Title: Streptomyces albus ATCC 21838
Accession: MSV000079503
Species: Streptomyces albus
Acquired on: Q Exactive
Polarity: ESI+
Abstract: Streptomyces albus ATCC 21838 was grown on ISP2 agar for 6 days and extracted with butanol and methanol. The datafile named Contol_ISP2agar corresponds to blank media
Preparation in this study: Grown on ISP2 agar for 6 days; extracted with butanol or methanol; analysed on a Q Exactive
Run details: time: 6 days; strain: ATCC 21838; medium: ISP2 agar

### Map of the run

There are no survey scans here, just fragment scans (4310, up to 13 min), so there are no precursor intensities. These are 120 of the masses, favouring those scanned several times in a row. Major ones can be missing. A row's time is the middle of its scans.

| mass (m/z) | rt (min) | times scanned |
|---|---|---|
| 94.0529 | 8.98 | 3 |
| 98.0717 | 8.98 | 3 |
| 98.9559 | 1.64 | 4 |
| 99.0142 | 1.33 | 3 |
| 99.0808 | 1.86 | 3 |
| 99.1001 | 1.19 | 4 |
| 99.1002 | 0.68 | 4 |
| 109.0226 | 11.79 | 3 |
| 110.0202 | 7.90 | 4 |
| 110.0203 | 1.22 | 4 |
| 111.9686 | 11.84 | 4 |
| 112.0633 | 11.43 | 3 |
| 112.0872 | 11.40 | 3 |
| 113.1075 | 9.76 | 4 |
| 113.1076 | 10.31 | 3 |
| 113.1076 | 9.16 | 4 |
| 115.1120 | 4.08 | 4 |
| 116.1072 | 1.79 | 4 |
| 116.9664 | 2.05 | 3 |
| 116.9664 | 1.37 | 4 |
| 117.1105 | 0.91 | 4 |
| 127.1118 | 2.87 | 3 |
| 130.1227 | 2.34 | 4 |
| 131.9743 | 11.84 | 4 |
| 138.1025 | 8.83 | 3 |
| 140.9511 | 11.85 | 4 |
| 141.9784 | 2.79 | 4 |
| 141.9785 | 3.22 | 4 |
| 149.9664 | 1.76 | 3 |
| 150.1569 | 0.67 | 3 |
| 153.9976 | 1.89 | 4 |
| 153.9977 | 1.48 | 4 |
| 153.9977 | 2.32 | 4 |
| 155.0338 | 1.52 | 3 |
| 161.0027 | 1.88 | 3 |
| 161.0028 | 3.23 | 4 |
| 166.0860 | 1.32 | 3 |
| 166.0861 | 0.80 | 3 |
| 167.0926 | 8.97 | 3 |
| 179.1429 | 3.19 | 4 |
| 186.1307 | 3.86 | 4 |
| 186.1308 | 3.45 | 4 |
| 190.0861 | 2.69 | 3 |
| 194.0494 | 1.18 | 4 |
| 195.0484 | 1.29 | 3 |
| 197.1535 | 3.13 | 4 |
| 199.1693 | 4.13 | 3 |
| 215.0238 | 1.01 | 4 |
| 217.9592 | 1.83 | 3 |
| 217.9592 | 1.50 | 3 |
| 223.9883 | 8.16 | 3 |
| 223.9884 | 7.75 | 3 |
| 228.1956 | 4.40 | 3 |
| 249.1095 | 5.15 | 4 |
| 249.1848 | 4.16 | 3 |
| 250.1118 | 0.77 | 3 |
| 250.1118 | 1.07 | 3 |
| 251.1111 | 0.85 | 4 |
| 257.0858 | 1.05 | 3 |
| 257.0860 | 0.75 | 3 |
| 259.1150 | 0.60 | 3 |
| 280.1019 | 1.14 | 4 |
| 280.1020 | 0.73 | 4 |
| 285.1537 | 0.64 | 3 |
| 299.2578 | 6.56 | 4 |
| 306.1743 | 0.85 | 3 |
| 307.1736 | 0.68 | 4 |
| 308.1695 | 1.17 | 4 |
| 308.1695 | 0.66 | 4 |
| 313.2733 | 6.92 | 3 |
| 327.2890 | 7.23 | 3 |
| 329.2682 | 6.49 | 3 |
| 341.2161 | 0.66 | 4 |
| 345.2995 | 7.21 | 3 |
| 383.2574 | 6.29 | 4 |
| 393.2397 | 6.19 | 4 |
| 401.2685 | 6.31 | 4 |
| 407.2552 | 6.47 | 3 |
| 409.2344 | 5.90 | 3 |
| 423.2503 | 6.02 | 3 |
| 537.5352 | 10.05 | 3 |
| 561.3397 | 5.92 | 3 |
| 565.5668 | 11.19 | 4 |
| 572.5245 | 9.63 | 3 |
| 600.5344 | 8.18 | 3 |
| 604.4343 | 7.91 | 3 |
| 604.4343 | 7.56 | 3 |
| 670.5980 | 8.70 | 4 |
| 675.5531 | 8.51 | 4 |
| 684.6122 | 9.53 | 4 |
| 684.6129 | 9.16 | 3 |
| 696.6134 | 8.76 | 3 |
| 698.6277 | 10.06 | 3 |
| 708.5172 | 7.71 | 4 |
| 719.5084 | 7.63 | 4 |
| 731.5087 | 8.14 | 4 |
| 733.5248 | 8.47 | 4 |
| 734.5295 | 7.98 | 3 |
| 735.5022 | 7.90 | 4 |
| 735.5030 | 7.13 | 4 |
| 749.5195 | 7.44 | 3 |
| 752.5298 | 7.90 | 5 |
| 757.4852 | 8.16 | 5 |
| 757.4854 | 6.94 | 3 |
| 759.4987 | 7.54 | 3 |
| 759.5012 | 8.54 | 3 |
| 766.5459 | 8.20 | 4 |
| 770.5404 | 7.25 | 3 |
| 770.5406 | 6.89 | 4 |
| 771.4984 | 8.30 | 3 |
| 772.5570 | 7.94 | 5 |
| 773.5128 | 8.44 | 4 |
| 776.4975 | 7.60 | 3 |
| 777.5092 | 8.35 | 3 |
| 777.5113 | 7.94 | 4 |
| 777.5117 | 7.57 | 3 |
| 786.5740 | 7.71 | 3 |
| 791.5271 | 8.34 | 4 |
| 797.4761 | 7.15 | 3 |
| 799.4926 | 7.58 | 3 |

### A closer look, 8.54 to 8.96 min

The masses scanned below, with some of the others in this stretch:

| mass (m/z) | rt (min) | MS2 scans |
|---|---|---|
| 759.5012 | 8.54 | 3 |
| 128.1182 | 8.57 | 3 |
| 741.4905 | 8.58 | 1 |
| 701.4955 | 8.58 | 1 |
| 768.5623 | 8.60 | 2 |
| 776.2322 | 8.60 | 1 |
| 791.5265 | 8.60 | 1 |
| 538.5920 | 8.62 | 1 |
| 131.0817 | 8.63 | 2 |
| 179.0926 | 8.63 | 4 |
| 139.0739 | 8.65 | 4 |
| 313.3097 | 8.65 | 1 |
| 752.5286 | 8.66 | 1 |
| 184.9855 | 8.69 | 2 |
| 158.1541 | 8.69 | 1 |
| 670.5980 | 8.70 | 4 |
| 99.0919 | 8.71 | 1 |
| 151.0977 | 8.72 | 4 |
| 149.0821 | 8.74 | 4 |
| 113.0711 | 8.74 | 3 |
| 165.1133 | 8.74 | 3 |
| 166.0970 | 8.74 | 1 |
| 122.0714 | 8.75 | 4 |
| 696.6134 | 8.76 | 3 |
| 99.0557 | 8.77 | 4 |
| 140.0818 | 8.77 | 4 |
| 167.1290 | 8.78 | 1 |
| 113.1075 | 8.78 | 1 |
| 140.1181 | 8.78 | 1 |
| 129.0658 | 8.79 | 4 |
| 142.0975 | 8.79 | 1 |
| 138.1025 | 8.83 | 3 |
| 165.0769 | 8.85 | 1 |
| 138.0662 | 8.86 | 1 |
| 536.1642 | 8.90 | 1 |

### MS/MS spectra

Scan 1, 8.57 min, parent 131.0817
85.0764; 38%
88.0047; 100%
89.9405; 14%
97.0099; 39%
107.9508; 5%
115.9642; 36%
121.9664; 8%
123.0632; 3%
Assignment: Ion formula probably C5H11N2O2+. Much of the strong signal is not assigned to this ion.

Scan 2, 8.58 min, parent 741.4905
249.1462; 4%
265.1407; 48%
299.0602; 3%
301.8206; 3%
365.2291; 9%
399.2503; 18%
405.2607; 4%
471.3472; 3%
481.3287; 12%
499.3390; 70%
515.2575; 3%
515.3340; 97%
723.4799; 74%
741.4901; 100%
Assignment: C42H70NaO9+; most likely C42H70O9 as [M+Na]+. No structure assigned. Estimated probability 0.98. Class: Prenol lipids.
Candidates for C42H70O9 [M+Na]+, with the chance of each:
  CCC1CCC(C2(C)CCC3(CC=CC4(OC(C(CC)C(=O)C(C)C(O)C(C)C5OC(C(CC)C(=O)O)CCC5C)C(C)CC4C)O3)O2)OC1C (in silico) 0.08
  CCC(C(=O)O)C1CCC(C)C(C(C)CC(C)C(=O)C(CC)C2OC3(C=CCC4(CCC(C)(C5CCC(O)(CC)C(C)O5)O4)O3)C(C)CC2C)O1 (in silico) 0.03
  something else 0.89
Assigned peaks:
  741.4901 precursor
  723.4799 C42H68NaO8+ (H2O lost)
  515.3340 C29H48NaO6+
  499.3390 C29H48NaO5+
  481.3287 C29H46NaO4+
  405.2607 C22H38NaO5+
  399.2503 C23H36NaO4+
  365.2291 C19H34NaO5+
  265.1407 C13H22NaO4+
  249.1462 C13H22NaO3+

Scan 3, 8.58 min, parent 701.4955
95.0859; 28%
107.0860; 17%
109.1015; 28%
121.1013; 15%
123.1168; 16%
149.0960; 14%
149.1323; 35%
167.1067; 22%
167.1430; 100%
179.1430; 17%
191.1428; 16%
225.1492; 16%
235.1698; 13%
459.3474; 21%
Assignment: By mass alone: 149.1323 C11H17+, 123.1168 C9H15+, 121.1013 C9H13+, 109.1015 C8H13+, 107.0860 C8H11+, 95.0859 C7H11+. Tentative formulas, best first: C42H69O8+, score 0.21. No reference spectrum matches.

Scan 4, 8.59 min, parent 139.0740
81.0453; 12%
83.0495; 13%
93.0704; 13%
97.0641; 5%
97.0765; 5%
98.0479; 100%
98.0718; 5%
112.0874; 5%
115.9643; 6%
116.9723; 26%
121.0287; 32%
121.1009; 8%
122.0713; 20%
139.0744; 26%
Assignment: By mass alone: 122.0713 C6H8N3+, 97.0765 C5H9N2+, 93.0704 C7H9+, 83.0495 C5H7O+, 81.0453 C4H5N2+. Formula: undetermined. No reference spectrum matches.

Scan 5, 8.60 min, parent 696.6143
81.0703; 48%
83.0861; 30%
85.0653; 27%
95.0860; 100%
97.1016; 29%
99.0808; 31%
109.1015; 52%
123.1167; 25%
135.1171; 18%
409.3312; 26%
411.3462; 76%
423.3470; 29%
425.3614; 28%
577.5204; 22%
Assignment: Ion formula probably C42H82NO6+.
Assigned peaks:
  577.5204 C37H69O4+
  423.3470 C26H47O4+
  411.3462 C25H47O4+
  409.3312 C25H45O4+
  135.1171 C10H15+
  123.1167 C9H15+
  109.1015 C8H13+
  99.0808 C6H11O+
  97.1016 C7H13+
  95.0860 C7H11+
  85.0653 C5H9O+
  83.0861 C6H11+
  81.0703 C6H9+

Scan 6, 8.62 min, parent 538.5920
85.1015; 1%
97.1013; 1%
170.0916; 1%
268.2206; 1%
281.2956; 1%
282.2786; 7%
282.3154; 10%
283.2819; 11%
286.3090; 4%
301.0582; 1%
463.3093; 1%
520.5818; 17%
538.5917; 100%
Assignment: C36H76NO+; most likely C36H75NO as [M+H]+. No structure assigned. Estimated probability 0.92. Class: Organonitrogen compounds.
Candidates for C36H75NO [M+H]+, with the chance of each:
  N-octadecyloctadecan-1-amine oxide, CCCCCCCCCCCCCCCCCC[NH+]([O-])CCCCCCCCCCCCCCCCCC 0.36
  1-(octadecylamino)octadecan-2-ol, CCCCCCCCCCCCCCCCCCNCC(O)CCCCCCCCCCCCCCCC 0.05
  something else 0.59
Assigned peaks:
  538.5917 precursor
  520.5818 C36H74N+ (H2O lost)
  282.3154 C19H40N+
  97.1013 C7H13+
  85.1015 C6H13+

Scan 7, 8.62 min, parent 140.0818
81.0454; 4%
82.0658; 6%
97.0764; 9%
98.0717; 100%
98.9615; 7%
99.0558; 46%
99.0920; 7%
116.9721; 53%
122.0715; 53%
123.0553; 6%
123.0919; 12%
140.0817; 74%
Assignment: The ion is C6H10N3O+. Estimated probability 1.00. Class: Organonitrogen compounds.
Assigned peaks:
  140.0817 precursor
  123.0553 C6H7N2O+ (NH3 lost)
  122.0715 C6H8N3+ (H2O lost)
  99.0558 C4H7N2O+ (C2H3N lost)
  98.0717 C4H8N3+ (C2H2O lost)
  97.0764 C5H9N2+ (HNCO lost)
  82.0658 C5H8N+ (CH2N2O lost)
  81.0454 C4H5N2+ (C2H5NO lost)

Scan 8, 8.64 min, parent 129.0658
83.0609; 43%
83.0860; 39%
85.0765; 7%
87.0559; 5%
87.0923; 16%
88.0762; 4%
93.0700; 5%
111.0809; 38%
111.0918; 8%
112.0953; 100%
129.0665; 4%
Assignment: Ion formula probably C5H9N2O2+. Much of the strong signal is not assigned to this ion.

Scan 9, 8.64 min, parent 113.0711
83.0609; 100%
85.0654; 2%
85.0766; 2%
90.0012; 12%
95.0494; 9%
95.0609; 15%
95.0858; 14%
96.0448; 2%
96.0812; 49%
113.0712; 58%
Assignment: C5H9N2O+; most likely C5H8N2O as [M+H]+. No structure assigned. Estimated probability 0.85.
Candidates for C5H8N2O [M+H]+, with the chance of each:
  (1-methylpyrazol-4-yl)methanol, Cn1cc(CO)cn1 0.07
  2H-pyrimidin-1-ylmethanol, OCN1C=CC=NC1 0.05
  (2-methylpyrazol-3-yl)methanol, Cn1nccc1CO 0.04
  (4-methylpyrazol-1-yl)methanol, Cc1cnn(CO)c1 0.04
  something else 0.80
Assigned peaks:
  113.0712 precursor
  95.0609 C5H7N2+ (H2O lost)
  83.0609 C4H7N2+ (CH2O lost)

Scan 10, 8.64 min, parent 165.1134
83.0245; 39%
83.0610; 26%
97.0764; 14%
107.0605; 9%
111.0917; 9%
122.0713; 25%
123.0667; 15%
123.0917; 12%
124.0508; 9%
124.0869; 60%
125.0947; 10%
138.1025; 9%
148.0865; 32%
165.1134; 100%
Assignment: The ion is C8H13N4+. Estimated probability 1.00.
Assigned peaks:
  165.1134 precursor
  148.0865 C8H10N3+ (NH3 lost)
  138.1025 C7H12N3+ (HCN lost)
  124.0869 C6H10N3+ (C2H3N lost)
  123.0917 C7H11N2+ (CH2N2 lost)
  123.0667 C5H7N4+ (C3H6 lost)
  122.0713 C6H8N3+ (C2H5N lost)
  111.0917 C6H11N2+ (C2H2N2 lost)
  107.0605 C6H7N2+ (C2H6N2 lost)
  97.0764 C5H9N2+ (C3H4N2 lost)
  83.0610 C4H7N2+ (C4H6N2 lost)

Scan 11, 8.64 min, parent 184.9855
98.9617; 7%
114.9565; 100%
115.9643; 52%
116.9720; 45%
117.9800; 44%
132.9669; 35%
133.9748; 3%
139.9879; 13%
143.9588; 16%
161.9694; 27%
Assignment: Reads as inorganic or metal-containing ion. Estimated probability 0.80.

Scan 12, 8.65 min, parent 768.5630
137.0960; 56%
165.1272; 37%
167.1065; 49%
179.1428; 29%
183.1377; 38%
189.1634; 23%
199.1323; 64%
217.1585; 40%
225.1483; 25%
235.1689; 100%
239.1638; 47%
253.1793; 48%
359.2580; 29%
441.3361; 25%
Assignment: C43H78NO10+; most likely C43H74O10 as [M+NH4]+. No structure assigned. Estimated probability 0.95. Class: Prenol lipids.
Candidates for C43H74O10 [M+NH4]+, with the chance of each:
  CCC(C(=O)C(C)C(O)C(C)C1OC(C)(C(CC)C(=O)O)CCC1C)C1OC2(CCCC3(CCC(C)(C4CCC(O)(CC)C(C)O4)O3)O2)C(C)CC1C 0.06
  CCC(C(C)=O)C1CCC(C)C(C(C)C(O)C(C)C(=O)C(CC)C2OC3(CCC(O)C4(CCC(C)(C5CCC(O)(CC)C(C)O5)O4)O3)C(C)CC2C)O1 0.04
  CCC(C(=O)OC)C1CCC(C)C(C(C)C(O)C(C)C(=O)C(CC)C2OC3(CCCC4(CCC(C)(C5CCC(O)(CC)C(C)O5)O4)O3)C(C)CC2C)O1 (in silico) 0.03
  something else 0.87
Assigned peaks:
  359.2580 C23H35O3+
  253.1793 C15H25O3+
  239.1638 C14H23O3+
  235.1689 C15H23O2+
  225.1483 C13H21O3+
  217.1585 C15H21O+
  199.1323 C11H19O3+
  189.1634 C14H21+
  183.1377 C11H19O2+
  179.1428 C12H19O+
  167.1065 C10H15O2+
  165.1272 C11H17O+
  137.0960 C9H13O+

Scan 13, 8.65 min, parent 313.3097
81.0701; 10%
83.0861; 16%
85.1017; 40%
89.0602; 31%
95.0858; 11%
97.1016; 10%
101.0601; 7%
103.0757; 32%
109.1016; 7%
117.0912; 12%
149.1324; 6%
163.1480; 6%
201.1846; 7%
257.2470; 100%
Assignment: C20H41O2+; most likely C20H40O2 as [M+H]+. No structure assigned. Estimated probability 0.91. Class: Fatty Acyls.
Candidates for C20H40O2 [M+H]+, with the chance of each:
  Butyl palmitate, CCCCCCCCCCCCCCCC(=O)OCCCC 0.06
  Isobutyl palmitate, CCCCCCCCCCCCCCCC(=O)OCC(C)C 0.05
  something else 0.89
Assigned peaks:
  257.2470 C16H33O2+ (C4H8 lost)
  201.1846 C12H25O2+
  163.1480 C12H19+
  149.1324 C11H17+
  117.0912 C6H13O2+
  109.1016 C8H13+
  103.0757 C5H11O2+
  101.0601 C5H9O2+
  97.1016 C7H13+
  95.0858 C7H11+
  85.1017 C6H13+
  83.0861 C6H11+
  81.0701 C6H9+

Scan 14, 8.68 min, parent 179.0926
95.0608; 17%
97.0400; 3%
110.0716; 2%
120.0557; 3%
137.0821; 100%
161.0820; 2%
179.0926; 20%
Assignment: The ion is C8H11N4O+. Estimated probability 1.00.
Assigned peaks:
  179.0926 precursor
  137.0821 C6H9N4+ (C2H2O lost)
  95.0608 C5H7N2+ (C3H4N2O lost)

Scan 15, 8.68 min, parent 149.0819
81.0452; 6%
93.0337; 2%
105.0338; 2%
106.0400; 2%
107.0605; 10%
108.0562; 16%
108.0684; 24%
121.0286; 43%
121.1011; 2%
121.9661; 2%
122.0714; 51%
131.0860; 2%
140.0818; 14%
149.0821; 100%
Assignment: The ion is C7H9N4+. Estimated probability 1.00.
Assigned peaks:
  149.0821 precursor
  122.0714 C6H8N3+ (HCN lost)
  108.0684 C6H8N2+•
  108.0562 C5H6N3+ (C2H3N lost)
  107.0605 C6H7N2+ (CH2N2 lost)
  106.0400 C5H4N3+ (C2H5N lost)
  81.0452 C4H5N2+ (C3H4N2 lost)

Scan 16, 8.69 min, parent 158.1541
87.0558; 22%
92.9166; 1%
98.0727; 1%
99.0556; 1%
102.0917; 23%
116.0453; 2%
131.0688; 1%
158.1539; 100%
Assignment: C9H20NO+; most likely C9H19NO as [M+H]+. No structure assigned. Estimated probability 0.95.
Assigned peaks:
  158.1539 precursor
  102.0917 C5H12NO+ (C4H8 lost)

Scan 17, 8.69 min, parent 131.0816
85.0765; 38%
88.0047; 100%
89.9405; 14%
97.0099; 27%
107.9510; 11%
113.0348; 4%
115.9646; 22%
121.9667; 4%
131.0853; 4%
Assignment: Ion formula probably C5H11N2O2+. Much of the strong signal is not assigned to this ion.

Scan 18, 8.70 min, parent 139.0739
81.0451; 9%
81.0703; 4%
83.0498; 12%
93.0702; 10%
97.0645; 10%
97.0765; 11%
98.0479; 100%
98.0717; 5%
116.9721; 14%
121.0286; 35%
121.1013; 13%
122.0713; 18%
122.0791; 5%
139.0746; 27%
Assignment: By mass alone: 122.0713 C6H8N3+, 97.0765 C5H9N2+, 93.0702 C7H9+, 83.0498 C5H7O+, 81.0451 C4H5N2+. Formula: undetermined. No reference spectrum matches.

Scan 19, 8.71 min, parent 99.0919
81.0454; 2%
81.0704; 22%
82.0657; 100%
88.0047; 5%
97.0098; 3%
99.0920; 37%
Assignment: Ion formula probably C5H11N2+. Estimated probability 0.67.
Assigned peaks:
  99.0920 precursor
  82.0657 C5H8N+ (NH3 lost)

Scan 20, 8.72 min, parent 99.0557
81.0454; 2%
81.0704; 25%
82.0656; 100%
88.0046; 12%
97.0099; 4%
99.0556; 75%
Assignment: The ion is C4H7N2O+. Possibly formed in the source. Much of the strong signal is not assigned to this ion.

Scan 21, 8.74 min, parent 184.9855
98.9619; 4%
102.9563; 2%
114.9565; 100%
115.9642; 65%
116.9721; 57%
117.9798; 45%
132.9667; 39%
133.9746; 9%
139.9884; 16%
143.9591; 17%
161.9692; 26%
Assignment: Reads as inorganic or metal-containing ion. Estimated probability 0.80.

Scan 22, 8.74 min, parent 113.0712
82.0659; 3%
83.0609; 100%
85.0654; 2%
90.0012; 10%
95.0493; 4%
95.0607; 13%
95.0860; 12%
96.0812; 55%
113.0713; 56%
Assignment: C5H9N2O+; most likely C5H8N2O as [M+H]+. No structure assigned. Estimated probability 0.85.
Candidates for C5H8N2O [M+H]+, with the chance of each:
  (1-methylpyrazol-4-yl)methanol, Cn1cc(CO)cn1 0.07
  2H-pyrimidin-1-ylmethanol, OCN1C=CC=NC1 0.05
  (2-methylpyrazol-3-yl)methanol, Cn1nccc1CO 0.04
  (4-methylpyrazol-1-yl)methanol, Cc1cnn(CO)c1 0.04
  something else 0.80
Assigned peaks:
  113.0713 precursor
  95.0607 C5H7N2+ (H2O lost)
  83.0609 C4H7N2+ (CH2O lost)

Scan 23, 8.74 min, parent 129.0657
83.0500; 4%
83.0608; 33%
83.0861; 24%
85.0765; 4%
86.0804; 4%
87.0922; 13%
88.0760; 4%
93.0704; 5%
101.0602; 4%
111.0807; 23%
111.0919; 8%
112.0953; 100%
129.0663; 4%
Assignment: Ion formula probably C5H9N2O2+. Much of the strong signal is not assigned to this ion.

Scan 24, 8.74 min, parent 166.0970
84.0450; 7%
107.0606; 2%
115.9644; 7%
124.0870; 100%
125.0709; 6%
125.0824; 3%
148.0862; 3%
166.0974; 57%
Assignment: C8H12N3O+; most likely C8H11N3O as [M+H]+. No structure assigned. Estimated probability 0.97. Class: Organonitrogen compounds.
Candidates for C8H11N3O [M+H]+, with the chance of each:
  N-(4,6-dimethylpyrimidin-2-yl)acetamide, CC(=O)Nc1nc(C)cc(C)n1 0.05
  N-(2,5-dimethylpyrimidin-4-yl)acetamide, CC(=O)Nc1nc(C)ncc1C (in silico) 0.05
  something else 0.90
Assigned peaks:
  166.0974 precursor
  125.0709 C6H9N2O+ (C2H3N lost)
  124.0870 C6H10N3+ (C2H2O lost)
  84.0450 C4H6NO+ (C4H6N2 lost)

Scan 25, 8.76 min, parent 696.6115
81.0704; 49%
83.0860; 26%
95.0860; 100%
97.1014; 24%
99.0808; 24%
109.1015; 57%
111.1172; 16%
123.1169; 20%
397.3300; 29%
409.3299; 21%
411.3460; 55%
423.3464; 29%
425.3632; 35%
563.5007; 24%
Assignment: Lipid: TG 39:1 (C42H78O6, [M+NH4]+).
Assigned peaks:
  425.3632 C26H49O4+
  423.3464 C26H47O4+
  411.3460 C25H47O4+
  123.1169 C9H15+
  111.1172 C8H15+
  109.1015 C8H13+
  99.0808 C6H11O+
  97.1014 C7H13+
  95.0860 C7H11+
  83.0860 C6H11+
  81.0704 C6H9+

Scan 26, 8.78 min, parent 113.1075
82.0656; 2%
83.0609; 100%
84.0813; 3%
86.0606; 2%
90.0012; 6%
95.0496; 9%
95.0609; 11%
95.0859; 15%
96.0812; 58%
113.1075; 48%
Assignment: C6H13N2+; most likely C6H12N2 as [M+H]+. No structure assigned. Estimated probability 0.83.
Assigned peaks:
  113.1075 precursor
  96.0812 C6H10N+ (NH3 lost)
  83.0609 C4H7N2+ (C2H6 lost)

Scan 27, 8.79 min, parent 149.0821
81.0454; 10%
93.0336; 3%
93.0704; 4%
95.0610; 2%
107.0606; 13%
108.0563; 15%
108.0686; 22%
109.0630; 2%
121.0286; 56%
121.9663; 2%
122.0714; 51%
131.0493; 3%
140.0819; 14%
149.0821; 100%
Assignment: C7H9N4+; most likely C7H8N4 as [M+H]+. No structure assigned. Estimated probability 0.82.
Assigned peaks:
  149.0821 precursor
  122.0714 C6H8N3+ (HCN lost)
  108.0686 C6H8N2+•
  108.0563 C5H6N3+ (C2H3N lost)
  107.0606 C6H7N2+ (CH2N2 lost)
  81.0454 C4H5N2+ (C3H4N2 lost)

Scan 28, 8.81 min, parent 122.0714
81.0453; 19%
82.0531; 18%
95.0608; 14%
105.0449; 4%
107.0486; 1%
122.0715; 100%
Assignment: The ion is C6H8N3+. Estimated probability 1.00.
Assigned peaks:
  122.0715 precursor
  105.0449 C6H5N2+ (NH3 lost)
  95.0608 C5H7N2+ (HCN lost)
  81.0453 C4H5N2+ (C2H3N lost)

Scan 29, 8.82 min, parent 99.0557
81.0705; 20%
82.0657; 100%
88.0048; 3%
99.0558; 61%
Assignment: The ion is C4H7N2O+. Possibly formed in the source. Much of the strong signal is not assigned to this ion.

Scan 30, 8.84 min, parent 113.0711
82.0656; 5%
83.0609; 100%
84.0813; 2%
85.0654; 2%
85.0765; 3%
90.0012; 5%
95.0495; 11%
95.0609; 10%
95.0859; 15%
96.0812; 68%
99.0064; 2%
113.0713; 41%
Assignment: C5H9N2O+; most likely C5H8N2O as [M+H]+. No structure assigned. Estimated probability 0.85.
Candidates for C5H8N2O [M+H]+, with the chance of each:
  (1-methylpyrazol-4-yl)methanol, Cn1cc(CO)cn1 0.07
  2H-pyrimidin-1-ylmethanol, OCN1C=CC=NC1 0.05
  (2-methylpyrazol-3-yl)methanol, Cn1nccc1CO 0.04
  (4-methylpyrazol-1-yl)methanol, Cc1cnn(CO)c1 0.04
  something else 0.80
Assigned peaks:
  113.0713 precursor
  95.0609 C5H7N2+ (H2O lost)
  83.0609 C4H7N2+ (CH2O lost)

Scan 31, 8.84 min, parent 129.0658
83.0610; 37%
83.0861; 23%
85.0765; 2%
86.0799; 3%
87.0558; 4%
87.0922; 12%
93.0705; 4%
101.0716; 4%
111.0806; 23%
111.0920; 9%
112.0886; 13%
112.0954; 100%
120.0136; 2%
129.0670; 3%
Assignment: Ion formula probably C5H9N2O2+. Much of the strong signal is not assigned to this ion.

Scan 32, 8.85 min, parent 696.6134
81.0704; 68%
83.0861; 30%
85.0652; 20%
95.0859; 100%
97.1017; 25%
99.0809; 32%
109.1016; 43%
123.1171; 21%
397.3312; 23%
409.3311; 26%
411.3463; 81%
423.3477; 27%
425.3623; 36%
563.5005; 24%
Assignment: [M+NH4]+ of TG 39:1, C42H78O6 (rule-based lipid annotation).
Assigned peaks:
  425.3623 C26H49O4+
  423.3477 C26H47O4+
  411.3463 C25H47O4+
  409.3311 C25H45O4+
  397.3312 C24H45O4+
  123.1171 C9H15+
  109.1016 C8H13+
  99.0809 C6H11O+
  97.1017 C7H13+
  95.0859 C7H11+
  85.0652 C5H9O+
  83.0861 C6H11+
  81.0704 C6H9+

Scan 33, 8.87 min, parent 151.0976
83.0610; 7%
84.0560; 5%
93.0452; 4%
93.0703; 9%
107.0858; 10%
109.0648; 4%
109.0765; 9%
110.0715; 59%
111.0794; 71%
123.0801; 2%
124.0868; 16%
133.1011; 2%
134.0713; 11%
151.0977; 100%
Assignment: The ion is C7H11N4+. Estimated probability 1.00.
Assigned peaks:
  151.0977 precursor
  134.0713 C7H8N3+ (NH3 lost)
  124.0868 C6H10N3+ (HCN lost)
  110.0715 C5H8N3+ (C2H3N lost)
  109.0765 C6H9N2+ (CH2N2 lost)
  93.0452 C5H5N2+ (C2H6N2 lost)
  84.0560 C3H6N3+ (C4H5N lost)
  83.0610 C4H7N2+ (C3H4N2 lost)

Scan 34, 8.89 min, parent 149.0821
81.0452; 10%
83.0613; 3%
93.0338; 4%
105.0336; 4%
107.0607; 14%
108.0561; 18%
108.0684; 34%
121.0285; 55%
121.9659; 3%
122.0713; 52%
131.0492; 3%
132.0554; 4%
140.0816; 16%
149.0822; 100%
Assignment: The ion is C7H9N4+. Estimated probability 1.00.
Assigned peaks:
  149.0822 precursor
  132.0554 C7H6N3+ (NH3 lost)
  122.0713 C6H8N3+ (HCN lost)
  108.0684 C6H8N2+•
  108.0561 C5H6N3+ (C2H3N lost)
  107.0607 C6H7N2+ (CH2N2 lost)
  83.0613 C4H7N2+ (C3H2N2 lost)
  81.0452 C4H5N2+ (C3H4N2 lost)

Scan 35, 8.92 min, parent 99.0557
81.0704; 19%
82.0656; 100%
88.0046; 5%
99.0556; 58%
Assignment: Ion formula probably C4H7N2O+. This scan alone may not settle the call. Much of the strong signal is not assigned to this ion.

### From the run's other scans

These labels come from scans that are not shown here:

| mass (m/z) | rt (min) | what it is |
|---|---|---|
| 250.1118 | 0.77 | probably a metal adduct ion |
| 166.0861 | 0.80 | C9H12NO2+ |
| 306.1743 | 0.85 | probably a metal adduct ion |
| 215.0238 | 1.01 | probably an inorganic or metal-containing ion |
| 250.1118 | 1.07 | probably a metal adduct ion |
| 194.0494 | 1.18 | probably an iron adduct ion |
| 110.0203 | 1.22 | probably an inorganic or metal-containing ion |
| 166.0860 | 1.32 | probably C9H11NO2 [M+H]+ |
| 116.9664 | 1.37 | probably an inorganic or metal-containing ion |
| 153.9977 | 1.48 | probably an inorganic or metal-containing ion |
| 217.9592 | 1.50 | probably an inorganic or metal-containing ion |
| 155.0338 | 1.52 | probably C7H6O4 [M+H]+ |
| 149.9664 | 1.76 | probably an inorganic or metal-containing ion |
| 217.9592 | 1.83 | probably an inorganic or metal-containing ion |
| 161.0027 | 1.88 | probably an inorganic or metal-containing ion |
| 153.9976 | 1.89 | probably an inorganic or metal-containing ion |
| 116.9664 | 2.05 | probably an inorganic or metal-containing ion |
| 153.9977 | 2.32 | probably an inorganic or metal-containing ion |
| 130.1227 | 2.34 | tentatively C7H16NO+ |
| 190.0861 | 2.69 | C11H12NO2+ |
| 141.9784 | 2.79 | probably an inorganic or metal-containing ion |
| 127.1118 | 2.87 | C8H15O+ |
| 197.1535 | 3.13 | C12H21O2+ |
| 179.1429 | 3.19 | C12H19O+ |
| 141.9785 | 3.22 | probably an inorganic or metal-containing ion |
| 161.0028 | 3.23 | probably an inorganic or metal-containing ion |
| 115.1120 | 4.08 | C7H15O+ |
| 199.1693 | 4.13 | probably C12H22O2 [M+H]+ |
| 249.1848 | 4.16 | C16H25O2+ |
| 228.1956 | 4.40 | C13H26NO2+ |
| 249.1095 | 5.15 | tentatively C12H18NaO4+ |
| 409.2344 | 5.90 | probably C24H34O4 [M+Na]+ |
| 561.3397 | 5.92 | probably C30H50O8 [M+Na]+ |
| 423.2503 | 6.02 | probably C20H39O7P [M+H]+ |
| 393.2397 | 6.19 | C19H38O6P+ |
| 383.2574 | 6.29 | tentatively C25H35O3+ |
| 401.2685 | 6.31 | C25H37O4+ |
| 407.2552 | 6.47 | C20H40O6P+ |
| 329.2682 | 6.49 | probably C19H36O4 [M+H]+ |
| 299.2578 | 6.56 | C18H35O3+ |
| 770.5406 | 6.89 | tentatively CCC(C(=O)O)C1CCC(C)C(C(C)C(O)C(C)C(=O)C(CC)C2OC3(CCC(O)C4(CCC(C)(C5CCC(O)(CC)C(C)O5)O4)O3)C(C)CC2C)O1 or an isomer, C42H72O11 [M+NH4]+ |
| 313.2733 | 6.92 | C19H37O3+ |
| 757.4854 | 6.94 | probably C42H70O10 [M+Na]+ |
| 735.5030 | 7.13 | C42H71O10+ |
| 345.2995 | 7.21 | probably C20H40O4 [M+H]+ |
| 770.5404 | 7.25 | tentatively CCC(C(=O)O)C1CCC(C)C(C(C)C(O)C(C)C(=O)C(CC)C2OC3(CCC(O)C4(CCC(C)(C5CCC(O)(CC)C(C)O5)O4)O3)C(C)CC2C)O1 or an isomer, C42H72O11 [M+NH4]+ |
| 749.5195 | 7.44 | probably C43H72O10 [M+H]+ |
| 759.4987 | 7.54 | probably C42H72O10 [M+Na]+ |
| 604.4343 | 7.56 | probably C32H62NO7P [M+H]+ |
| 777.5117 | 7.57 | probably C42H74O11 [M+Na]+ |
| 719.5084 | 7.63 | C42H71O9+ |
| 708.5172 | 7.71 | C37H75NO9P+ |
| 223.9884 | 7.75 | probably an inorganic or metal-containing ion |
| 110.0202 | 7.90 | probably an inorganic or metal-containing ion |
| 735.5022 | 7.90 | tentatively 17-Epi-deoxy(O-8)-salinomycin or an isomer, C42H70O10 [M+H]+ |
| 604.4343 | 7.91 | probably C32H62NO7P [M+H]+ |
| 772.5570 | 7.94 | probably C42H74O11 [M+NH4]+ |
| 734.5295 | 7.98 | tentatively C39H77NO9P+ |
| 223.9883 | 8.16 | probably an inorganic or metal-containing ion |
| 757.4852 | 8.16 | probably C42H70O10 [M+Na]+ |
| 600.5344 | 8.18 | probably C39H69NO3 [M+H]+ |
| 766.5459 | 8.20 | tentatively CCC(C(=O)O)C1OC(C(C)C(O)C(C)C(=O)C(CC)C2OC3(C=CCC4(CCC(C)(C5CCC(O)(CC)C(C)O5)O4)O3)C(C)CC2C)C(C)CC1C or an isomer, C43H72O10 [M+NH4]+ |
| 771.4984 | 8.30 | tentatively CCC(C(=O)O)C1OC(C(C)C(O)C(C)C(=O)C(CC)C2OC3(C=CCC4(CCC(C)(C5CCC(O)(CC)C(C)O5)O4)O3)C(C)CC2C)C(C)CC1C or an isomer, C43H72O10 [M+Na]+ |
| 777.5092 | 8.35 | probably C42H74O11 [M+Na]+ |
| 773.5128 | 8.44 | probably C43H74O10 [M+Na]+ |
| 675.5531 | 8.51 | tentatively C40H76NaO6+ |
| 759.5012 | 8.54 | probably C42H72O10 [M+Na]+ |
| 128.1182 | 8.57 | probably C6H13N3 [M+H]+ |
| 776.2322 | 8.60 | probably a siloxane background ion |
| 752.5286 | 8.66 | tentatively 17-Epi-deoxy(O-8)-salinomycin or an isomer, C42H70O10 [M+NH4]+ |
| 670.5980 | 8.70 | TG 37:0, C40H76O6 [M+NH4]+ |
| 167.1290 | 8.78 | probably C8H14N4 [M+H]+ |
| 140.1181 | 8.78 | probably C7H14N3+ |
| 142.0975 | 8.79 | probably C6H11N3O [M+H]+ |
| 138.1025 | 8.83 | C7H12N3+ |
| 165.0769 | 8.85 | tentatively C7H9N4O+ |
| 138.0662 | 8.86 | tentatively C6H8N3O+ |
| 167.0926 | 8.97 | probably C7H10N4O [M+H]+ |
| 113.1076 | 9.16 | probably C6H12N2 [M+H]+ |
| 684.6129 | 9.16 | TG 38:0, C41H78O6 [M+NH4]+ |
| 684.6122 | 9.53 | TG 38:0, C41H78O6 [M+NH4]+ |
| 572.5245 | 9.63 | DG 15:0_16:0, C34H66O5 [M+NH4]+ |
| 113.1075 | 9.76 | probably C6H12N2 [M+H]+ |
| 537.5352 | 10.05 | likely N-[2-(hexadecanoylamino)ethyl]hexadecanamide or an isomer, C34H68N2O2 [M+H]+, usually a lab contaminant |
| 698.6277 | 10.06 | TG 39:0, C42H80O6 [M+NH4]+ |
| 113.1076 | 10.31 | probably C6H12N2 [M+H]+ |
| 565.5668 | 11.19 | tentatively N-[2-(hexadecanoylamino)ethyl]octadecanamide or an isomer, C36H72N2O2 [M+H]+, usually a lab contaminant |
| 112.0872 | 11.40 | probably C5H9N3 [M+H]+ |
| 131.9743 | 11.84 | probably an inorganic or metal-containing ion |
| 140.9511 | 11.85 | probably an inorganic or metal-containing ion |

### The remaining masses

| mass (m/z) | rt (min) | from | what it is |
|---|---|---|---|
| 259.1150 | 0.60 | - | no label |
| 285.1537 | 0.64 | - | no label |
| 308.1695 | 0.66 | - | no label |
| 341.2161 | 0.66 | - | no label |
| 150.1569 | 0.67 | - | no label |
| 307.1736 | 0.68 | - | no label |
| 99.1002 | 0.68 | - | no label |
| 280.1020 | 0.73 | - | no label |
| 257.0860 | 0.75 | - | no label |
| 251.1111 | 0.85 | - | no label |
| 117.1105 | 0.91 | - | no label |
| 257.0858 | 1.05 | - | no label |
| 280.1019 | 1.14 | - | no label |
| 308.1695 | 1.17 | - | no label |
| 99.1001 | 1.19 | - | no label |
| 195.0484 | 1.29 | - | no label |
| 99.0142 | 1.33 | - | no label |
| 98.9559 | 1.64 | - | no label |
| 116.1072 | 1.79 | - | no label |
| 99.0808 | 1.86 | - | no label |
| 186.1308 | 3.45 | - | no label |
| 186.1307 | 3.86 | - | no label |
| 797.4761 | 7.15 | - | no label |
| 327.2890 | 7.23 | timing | probably [M+H-H2O]+ of the molecule that gives 345.2995 (C20H40O4) |
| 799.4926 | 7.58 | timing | probably [M+2Na-H]+ of the molecule that gives 777.5117 (C42H74O11) |
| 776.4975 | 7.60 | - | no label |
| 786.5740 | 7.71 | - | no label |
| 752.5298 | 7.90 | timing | probably [M+NH4]+ of the molecule that gives 735.5022 (tentatively 17-Epi-deoxy(O-8)-salinomycin or an isomer) |
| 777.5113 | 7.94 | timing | probably [M+Na]+ of the molecule that gives 772.5570 (C42H74O11) |
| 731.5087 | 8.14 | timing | probably [M+H-H2O]+ of the molecule that gives 766.5459 (C43H72O10) |
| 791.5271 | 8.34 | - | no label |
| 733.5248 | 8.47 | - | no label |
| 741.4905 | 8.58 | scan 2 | probably C42H70O9 [M+Na]+ |
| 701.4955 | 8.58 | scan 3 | no label |
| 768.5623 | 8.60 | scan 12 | probably C43H74O10 [M+NH4]+ |
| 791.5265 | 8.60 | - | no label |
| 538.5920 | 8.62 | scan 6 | probably C36H75NO [M+H]+ |
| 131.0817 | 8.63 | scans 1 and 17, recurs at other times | tentatively C5H11N2O2+ (the spectrum may be mixed) (perhaps background, or a peak's tail) |
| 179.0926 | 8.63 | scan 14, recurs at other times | C8H11N4O+ (perhaps background, or a peak's tail) |
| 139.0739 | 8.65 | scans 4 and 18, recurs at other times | no label (perhaps background, or a peak's tail) |
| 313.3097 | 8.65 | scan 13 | probably C20H40O2 [M+H]+ |
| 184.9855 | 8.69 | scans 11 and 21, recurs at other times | probably an inorganic or metal-containing ion (perhaps background, or a peak's tail) |
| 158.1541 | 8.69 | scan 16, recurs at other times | probably C9H19NO [M+H]+ (perhaps background, or a peak's tail) |
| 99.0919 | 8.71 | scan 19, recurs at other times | tentatively C5H11N2+ (perhaps background, or a peak's tail) |
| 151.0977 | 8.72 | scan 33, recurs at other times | C7H11N4+ (perhaps background, or a peak's tail) |
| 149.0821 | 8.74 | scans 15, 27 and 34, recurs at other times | probably C7H8N4 [M+H]+ (perhaps background, or a peak's tail) |
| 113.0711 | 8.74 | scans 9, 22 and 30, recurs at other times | probably C5H8N2O [M+H]+ (perhaps background, or a peak's tail) |
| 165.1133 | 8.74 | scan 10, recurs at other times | C8H13N4+ (perhaps background, or a peak's tail) |
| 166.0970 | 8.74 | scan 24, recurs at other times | probably C8H11N3O [M+H]+ (perhaps background, or a peak's tail) |
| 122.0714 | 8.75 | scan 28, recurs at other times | C6H8N3+ (perhaps background, or a peak's tail) |
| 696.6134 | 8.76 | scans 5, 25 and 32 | TG 39:1, C42H78O6 [M+NH4]+ |
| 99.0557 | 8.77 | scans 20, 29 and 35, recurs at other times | probably C4H7N2O+ (the spectrum may be mixed) (perhaps background, or a peak's tail) |
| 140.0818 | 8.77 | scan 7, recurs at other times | C6H10N3O+ (perhaps background, or a peak's tail) |
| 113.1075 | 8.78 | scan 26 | probably C6H12N2 [M+H]+ |
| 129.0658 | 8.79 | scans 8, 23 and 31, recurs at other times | tentatively C5H9N2O2+ (the spectrum may be mixed) (perhaps background, or a peak's tail) |
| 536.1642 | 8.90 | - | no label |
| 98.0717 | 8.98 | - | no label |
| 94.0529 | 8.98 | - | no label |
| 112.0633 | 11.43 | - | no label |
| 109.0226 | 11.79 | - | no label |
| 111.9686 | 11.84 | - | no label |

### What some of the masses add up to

- At 7.21 min, 2 masses probably come from one molecule, C20H40O4: 345.2995 [M+H]+ and 327.2890 [M+H-H2O]+.
- At 7.57 min, 2 masses probably come from one molecule, C42H74O11: 777.5117 [M+Na]+ and 799.4926 [M+2Na-H]+.
- At 7.90 min, 2 masses probably come from one molecule, tentatively 17-Epi-deoxy(O-8)-salinomycin or an isomer (C42H70O10): 735.5022 [M+H]+ and 752.5298 [M+NH4]+.
- At 7.94 min, 2 masses probably come from one molecule, C42H74O11: 772.5570 [M+NH4]+ and 777.5113 [M+Na]+.
- At 8.20 min, 2 masses probably come from one molecule, tentatively CCC(C(=O)O)C1OC(C(C)C(O)C(C)C(=O)C(CC)C2OC3(C=CCC4(CCC(C)(C5CCC(O)(CC)C(C)O5)O4)O3)C(C)CC2C)C(C)CC1C or an isomer (C43H72O10): 766.5459 [M+NH4]+ and 731.5087 [M+H-H2O]+.